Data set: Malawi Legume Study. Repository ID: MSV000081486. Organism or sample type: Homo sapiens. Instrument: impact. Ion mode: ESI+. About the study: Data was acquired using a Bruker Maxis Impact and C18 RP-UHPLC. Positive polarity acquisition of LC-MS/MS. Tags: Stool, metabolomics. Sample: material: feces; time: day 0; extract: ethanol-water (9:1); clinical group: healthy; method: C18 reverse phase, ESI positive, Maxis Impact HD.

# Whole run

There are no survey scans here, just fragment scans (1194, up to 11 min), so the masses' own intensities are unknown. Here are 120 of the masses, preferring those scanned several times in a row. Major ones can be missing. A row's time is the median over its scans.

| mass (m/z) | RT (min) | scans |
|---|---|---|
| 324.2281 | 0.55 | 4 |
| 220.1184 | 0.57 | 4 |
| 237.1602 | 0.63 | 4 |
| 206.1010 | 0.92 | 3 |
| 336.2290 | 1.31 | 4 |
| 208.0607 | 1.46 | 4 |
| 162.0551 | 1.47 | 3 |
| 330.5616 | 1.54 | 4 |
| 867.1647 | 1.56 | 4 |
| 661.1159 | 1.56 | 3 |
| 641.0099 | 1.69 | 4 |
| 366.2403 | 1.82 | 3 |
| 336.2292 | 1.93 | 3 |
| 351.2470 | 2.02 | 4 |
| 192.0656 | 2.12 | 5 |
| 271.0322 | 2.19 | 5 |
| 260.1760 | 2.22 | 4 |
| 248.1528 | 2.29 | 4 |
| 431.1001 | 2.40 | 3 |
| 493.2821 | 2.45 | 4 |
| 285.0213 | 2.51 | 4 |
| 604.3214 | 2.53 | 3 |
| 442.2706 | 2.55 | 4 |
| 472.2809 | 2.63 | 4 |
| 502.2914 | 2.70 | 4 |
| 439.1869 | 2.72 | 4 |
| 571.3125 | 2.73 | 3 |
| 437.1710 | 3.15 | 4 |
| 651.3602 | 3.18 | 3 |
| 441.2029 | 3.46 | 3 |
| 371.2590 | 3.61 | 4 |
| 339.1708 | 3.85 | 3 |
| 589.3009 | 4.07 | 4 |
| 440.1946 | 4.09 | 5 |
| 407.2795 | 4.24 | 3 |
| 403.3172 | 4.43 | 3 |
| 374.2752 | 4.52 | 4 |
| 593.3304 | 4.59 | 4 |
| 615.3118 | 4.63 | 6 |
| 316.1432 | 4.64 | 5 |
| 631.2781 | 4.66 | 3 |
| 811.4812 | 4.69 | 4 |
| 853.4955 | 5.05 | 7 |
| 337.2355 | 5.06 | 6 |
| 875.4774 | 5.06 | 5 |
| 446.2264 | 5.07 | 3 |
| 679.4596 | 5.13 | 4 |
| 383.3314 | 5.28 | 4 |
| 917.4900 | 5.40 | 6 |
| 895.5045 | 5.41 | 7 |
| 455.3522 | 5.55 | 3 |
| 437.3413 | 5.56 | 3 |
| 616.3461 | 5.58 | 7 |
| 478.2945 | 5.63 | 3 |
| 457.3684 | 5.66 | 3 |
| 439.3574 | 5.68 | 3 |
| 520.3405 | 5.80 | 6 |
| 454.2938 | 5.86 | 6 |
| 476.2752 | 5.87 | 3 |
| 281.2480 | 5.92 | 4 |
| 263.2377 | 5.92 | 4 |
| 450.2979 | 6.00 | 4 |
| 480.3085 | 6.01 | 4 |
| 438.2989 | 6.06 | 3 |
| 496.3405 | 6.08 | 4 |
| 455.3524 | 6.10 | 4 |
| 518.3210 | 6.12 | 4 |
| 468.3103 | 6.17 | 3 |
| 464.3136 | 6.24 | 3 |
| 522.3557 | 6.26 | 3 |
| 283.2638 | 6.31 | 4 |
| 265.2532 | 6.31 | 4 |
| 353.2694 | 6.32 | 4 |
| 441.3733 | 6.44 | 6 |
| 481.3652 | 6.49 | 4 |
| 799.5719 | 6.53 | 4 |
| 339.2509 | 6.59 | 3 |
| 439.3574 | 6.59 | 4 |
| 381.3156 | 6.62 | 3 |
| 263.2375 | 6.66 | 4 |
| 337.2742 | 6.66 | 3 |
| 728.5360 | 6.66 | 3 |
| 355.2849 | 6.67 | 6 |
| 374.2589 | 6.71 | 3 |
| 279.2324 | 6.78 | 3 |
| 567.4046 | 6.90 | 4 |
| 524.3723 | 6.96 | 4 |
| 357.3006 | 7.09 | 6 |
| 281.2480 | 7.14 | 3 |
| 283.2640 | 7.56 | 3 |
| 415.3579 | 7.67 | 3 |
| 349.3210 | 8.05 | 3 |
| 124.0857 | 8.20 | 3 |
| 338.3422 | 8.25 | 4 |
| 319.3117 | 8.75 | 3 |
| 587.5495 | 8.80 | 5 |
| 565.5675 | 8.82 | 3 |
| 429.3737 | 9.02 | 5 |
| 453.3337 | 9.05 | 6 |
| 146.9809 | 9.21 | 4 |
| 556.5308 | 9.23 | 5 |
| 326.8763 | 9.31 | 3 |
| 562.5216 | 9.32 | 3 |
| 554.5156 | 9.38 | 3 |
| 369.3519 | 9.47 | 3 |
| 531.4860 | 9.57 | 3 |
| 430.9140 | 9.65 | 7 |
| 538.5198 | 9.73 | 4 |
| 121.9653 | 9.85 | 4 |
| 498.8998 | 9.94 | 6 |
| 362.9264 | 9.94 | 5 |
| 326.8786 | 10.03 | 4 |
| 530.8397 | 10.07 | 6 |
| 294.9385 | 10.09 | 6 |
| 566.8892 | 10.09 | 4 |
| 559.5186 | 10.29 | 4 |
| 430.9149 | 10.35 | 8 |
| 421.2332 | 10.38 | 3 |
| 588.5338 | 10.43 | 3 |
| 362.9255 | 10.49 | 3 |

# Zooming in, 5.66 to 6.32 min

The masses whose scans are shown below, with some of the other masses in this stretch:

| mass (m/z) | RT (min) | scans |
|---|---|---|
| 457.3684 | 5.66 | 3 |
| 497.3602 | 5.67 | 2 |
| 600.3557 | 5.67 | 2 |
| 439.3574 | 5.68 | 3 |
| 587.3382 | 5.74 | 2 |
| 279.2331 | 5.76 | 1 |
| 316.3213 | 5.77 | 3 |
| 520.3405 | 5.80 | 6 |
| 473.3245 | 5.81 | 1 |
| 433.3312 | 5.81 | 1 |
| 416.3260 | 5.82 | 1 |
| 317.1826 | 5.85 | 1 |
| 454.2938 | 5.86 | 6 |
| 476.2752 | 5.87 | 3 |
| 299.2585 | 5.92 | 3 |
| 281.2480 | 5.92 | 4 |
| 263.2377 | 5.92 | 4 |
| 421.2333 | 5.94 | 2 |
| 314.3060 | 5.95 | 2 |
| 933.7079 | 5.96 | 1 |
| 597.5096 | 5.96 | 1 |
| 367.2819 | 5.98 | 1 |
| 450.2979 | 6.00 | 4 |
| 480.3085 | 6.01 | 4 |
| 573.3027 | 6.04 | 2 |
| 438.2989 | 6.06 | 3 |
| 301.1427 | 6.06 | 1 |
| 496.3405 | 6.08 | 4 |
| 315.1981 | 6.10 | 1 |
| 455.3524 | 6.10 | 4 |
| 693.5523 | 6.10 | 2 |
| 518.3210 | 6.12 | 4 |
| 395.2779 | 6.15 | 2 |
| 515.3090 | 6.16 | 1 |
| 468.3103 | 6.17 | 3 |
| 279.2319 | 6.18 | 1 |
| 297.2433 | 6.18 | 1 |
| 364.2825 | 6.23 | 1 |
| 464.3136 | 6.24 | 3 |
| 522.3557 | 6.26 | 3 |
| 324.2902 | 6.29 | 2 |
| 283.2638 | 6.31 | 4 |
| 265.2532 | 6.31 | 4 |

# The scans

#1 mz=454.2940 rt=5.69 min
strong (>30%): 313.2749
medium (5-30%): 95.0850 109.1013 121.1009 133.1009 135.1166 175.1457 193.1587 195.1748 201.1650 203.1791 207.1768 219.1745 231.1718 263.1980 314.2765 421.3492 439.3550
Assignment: Fragments are those of a lysophosphatidylethanolamine. Mass fits LPE 16:0, C21H44NO7P, as [M+H]+. The spectrum gives chain length, not branching or attachment site.
Assigned peaks: 219.1745: C15H23O+; 203.1791: C15H23+; 195.1748: C13H23O+; 193.1587: C13H21O+; 135.1166: C10H15+; 133.1009: C10H13+; 121.1009: C9H13+; 109.1013: C8H13+; 95.0850: C7H11+

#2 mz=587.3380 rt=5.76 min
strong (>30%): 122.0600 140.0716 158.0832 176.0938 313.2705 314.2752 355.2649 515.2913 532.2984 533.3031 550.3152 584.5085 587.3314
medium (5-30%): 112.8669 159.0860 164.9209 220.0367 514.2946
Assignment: Neutral losses: 3 H2O to 533.3031. Fragments with one fitting formula: 122.0600 C7H8NO+.

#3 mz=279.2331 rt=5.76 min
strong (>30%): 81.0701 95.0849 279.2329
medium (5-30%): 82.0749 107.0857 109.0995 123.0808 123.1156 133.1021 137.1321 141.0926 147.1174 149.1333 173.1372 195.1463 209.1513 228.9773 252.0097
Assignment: The ion is C18H31O2+.

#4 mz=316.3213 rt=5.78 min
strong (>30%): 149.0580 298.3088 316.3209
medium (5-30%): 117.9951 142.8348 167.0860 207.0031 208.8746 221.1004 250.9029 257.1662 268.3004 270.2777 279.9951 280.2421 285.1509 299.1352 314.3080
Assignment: Ion C19H42NO2+, likely [M+H]+ of C19H41NO2; structure open.
Assigned peaks: 316.3209: C19H42NO2+ (precursor); 298.3088: C19H40NO+ (H2O lost); 270.2777: C17H36NO+ (C2H6O lost); 268.3004: C18H38N+ (CH4O2 lost)

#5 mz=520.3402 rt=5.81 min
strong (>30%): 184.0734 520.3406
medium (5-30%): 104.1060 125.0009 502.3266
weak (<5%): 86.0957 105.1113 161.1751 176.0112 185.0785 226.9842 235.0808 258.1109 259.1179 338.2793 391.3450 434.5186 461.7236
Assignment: lysophosphatidylcholine; LPC 18:2; C26H50NO7P; [M+H]+.
Assigned peaks: 520.3406: C26H51NO7P+ (precursor); 502.3266: C26H49NO6P+ (H2O lost); 184.0734: C5H15NO4P+; 104.1060: C5H14NO+

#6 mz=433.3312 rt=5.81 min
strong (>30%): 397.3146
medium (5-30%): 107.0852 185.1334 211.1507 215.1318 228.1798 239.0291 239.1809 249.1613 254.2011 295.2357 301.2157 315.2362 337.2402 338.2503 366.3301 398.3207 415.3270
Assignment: Best ion formula, uncertain: C27H45O4+.

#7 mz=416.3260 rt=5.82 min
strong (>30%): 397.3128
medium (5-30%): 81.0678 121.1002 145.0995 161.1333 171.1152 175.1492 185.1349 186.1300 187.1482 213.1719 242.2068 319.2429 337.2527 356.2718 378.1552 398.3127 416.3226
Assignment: Best ion formula, uncertain: C27H43O3+. What was isolated is the M+1 isotope of that ion.

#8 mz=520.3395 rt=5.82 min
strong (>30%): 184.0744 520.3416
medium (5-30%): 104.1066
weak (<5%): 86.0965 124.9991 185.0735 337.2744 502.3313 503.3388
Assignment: LPC 18:2, C26H50NO7P, [M+H]+; lysophosphatidylcholine by its class-specific fragments.
Assigned peaks: 520.3416: C26H51NO7P+ (precursor); 124.9991: C2H6O4P+; 104.1066: C5H14NO+; 86.0965: C5H12N+

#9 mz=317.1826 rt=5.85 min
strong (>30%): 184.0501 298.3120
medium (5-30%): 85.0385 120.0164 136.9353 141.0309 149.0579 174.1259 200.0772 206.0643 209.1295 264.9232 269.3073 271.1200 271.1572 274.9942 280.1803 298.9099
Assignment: No annotation.

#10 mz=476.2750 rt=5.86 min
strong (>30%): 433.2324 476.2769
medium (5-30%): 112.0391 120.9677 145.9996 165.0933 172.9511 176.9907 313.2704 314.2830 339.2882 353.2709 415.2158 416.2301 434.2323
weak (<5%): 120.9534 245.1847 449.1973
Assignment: Elutes with scan 1, and the two masses fit one molecule, C21H44NO7P, as [M+H]+ there and [M+Na]+ here. Probably LPE 16:0, C21H44NO7P, as [M+Na]+.
Assigned peaks: 476.2769: C21H44NNaO7P+ (precursor); 433.2324: C19H39NaO7P+ (C2H5N lost); 145.9996: C4H5NO3P+; 120.9677: C2H2O4P+; 112.0391: C5H6NO2+

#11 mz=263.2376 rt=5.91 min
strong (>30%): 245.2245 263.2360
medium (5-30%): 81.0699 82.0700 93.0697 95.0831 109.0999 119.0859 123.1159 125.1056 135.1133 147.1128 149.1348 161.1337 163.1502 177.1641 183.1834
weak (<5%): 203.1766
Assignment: The ion is C18H31O+.

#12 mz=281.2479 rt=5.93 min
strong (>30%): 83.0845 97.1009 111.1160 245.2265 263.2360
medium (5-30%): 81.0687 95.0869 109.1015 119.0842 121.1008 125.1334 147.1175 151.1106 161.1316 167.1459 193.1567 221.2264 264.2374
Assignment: The ion is C18H33O2+. This scan alone may not settle the call.
Assigned peaks: 263.2360: C18H31O+ (H2O lost); 245.2265: C18H29+ (2 H2O lost); 221.2264: C16H29+ (C2H4O2 lost); 151.1106: C10H15O+; 147.1175: C11H15+; 121.1008: C9H13+; 111.1160: C8H15+; 109.1015: C8H13+; 97.1009: C7H13+; 83.0845: C6H11+

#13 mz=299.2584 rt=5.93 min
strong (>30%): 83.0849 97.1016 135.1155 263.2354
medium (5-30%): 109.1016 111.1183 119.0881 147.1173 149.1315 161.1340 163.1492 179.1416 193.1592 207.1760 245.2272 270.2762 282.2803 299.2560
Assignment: The ion is C18H35O3+. This scan alone may not settle the call.

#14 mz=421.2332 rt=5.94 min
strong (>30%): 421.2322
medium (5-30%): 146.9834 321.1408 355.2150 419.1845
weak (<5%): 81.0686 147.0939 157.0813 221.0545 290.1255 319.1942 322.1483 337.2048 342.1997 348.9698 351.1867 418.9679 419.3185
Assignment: Best ion formula, uncertain: C18H39NaO7P+.

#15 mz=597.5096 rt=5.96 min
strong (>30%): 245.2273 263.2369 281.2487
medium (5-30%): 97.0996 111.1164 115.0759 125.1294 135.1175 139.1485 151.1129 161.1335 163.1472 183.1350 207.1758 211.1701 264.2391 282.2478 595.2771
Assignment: The ion is C36H69O6+. This scan alone may not settle the call.

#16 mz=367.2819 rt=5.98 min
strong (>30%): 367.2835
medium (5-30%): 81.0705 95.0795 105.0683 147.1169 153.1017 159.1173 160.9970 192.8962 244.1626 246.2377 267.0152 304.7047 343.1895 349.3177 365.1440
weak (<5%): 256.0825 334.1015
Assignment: The ion is C20H40NaO4+. Another ion of the same compound would help confirm this.

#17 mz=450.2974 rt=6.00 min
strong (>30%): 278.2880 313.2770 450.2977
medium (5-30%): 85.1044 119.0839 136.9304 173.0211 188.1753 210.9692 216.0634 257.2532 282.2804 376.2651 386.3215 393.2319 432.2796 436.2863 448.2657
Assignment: Best ion formula, uncertain: C22H45NO6P+. This scan alone may not settle the call.

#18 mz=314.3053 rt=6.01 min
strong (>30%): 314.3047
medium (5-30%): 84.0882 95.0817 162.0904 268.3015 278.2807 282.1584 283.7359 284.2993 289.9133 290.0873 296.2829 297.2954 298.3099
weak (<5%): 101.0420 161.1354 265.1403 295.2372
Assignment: Best ion formula, uncertain: C19H40NO2+.

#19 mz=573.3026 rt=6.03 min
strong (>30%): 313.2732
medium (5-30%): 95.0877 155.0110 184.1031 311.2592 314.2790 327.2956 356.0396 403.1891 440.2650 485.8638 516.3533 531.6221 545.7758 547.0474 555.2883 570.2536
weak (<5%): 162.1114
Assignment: A weak lead: LPI 16:0, C25H49O12P, [M+H]+.
Assigned peaks: 313.2732: C19H37O3+; 311.2592: C19H35O3+; 155.0110: C3H8O5P+

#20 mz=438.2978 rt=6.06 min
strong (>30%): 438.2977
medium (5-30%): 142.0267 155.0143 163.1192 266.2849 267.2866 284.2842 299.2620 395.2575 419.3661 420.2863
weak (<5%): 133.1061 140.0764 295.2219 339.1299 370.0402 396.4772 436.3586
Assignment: Best ion formula, uncertain: C21H45NO6P+.

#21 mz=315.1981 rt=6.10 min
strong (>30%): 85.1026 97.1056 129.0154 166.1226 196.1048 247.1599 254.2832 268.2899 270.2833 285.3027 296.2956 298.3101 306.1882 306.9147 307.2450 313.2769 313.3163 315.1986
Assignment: No confident match or formula.

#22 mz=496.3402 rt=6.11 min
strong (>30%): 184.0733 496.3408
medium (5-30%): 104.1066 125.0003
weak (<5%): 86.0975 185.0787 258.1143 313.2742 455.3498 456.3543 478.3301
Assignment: Lipid: LPC 16:0 (C24H50NO7P, [M+H]+).
Assigned peaks: 496.3408: C24H51NO7P+ (precursor); 478.3301: C24H49NO6P+ (H2O lost); 184.0733: C5H15NO4P+; 125.0003: C2H6O4P+; 104.1066: C5H14NO+

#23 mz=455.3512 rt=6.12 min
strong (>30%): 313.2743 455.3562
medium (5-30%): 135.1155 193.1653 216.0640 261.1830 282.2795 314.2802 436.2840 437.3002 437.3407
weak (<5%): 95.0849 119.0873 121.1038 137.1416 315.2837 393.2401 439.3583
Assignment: Best ion formula, uncertain: C30H47O3+.
Assigned peaks: 455.3562: C30H47O3+ (precursor); 437.3407: C30H45O2+ (H2O lost); 313.2743: C19H37O3+; 95.0849: C7H11+
Candidates for C30H46O3 [M+H]+, with the chance of each: 0.09 Ganoderic Acid Y, CC(=CCCC(C)C1CCC2(C)C3=CCC4C(C)(CCC(O)C4(C)C)C3=CCC12C)C(=O)O; 0.07 Mangiferonic acid, CC(=CCCC(C)C1CCC2(C)C3CCC4C(C)(C)C(=O)CCC45CC35CCC12C)C(=O)O; 0.04 Ganoderone a, CC(=CCCC(C)C1CCC2(C)C3=C(CCC12C)C1(C)CCC(=O)C(C)(C)C1CC3=O)CO; 0.80 something else

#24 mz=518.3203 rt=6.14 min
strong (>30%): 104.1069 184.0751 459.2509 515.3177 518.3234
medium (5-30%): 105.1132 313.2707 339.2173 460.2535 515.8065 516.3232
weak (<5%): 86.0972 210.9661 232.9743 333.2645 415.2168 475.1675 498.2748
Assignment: Comes out with scan 22, and the two masses fit one molecule, C24H50NO7P, as [M+H]+ there and [M+Na]+ here. So this ion is probably C24H50NNaO7P+.

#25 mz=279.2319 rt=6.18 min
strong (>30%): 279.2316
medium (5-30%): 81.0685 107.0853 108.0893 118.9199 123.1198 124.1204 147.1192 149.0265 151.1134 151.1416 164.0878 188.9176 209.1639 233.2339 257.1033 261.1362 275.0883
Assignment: Best ion formula, uncertain: C18H31O2+. Some main peaks are unassigned, so the spectrum may be mixed.

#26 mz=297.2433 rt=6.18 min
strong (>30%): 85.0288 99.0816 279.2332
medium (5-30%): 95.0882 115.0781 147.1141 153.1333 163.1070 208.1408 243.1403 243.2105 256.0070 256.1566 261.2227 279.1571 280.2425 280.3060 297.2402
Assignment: Ion C18H33O3+, likely [M+H]+ of C18H32O3; structure open.

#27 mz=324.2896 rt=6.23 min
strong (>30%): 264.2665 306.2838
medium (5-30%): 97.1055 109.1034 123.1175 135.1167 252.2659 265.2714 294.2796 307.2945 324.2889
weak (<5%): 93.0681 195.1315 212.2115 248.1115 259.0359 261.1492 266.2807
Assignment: The ion is C20H38NO2+. This scan alone may not settle the call.

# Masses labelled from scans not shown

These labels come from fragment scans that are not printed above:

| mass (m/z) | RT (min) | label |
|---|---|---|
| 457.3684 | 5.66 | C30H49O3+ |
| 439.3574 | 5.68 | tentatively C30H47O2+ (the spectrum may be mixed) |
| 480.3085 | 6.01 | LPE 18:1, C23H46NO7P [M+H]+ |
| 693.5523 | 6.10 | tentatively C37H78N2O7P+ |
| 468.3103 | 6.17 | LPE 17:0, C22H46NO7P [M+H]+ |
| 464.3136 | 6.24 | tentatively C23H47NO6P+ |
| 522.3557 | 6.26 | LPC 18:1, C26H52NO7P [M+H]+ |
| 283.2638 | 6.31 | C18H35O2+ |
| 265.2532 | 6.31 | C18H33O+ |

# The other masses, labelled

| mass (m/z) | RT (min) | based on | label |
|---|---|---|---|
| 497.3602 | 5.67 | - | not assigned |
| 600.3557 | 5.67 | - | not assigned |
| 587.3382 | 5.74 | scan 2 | not assigned |
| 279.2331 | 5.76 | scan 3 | probably C18H31O2+ |
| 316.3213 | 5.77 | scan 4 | probably C19H41NO2 [M+H]+ |
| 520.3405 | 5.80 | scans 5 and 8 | LPC 18:2, C26H50NO7P [M+H]+ |
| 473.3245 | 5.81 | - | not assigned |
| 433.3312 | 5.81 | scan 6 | tentatively C27H45O4+ |
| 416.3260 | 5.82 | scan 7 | perhaps an isotope peak of C27H43O3+ |
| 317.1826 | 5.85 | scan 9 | not assigned |
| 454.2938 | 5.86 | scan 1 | LPE 16:0, C21H44NO7P [M+H]+ |
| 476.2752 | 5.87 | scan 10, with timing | probably [M+Na]+ of the molecule that gives 454.2938 (LPE 16:0) |
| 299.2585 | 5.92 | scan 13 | probably C18H35O3+ |
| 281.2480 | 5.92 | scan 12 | probably C18H33O2+ |
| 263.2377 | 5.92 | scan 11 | probably C18H31O+ |
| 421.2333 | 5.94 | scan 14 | tentatively C18H39NaO7P+ |
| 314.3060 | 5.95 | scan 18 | tentatively C19H40NO2+ |
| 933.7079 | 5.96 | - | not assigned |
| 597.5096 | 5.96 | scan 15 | probably C36H69O6+ |
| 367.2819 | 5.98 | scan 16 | probably C20H40NaO4+ |
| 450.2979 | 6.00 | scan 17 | tentatively C22H45NO6P+ |
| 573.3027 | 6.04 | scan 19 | tentatively LPI 16:0, C25H49O12P [M+H]+ |
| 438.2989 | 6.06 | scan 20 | tentatively C21H45NO6P+ |
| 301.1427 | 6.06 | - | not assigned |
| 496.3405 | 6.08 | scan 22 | LPC 16:0, C24H50NO7P [M+H]+ |
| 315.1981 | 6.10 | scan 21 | not assigned |
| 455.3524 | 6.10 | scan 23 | tentatively C30H47O3+ |
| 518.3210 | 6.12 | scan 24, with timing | probably [M+Na]+ of the molecule that gives 496.3405 (LPC 16:0) |
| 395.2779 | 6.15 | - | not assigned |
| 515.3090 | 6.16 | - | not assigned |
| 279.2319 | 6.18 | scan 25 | tentatively C18H31O2+ (the spectrum may be mixed) |
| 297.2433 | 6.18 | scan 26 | probably C18H32O3 [M+H]+ |
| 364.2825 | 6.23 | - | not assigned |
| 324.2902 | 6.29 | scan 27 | probably C20H38NO2+ |

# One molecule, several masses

- At 5.86 min, 2 masses probably come from one molecule, LPE 16:0 (C21H44NO7P): 454.2938 [M+H]+ and 476.2752 [M+Na]+.
- At 6.08 min, 2 masses probably come from one molecule, LPC 16:0 (C24H50NO7P): 496.3405 [M+H]+ and 518.3210 [M+Na]+.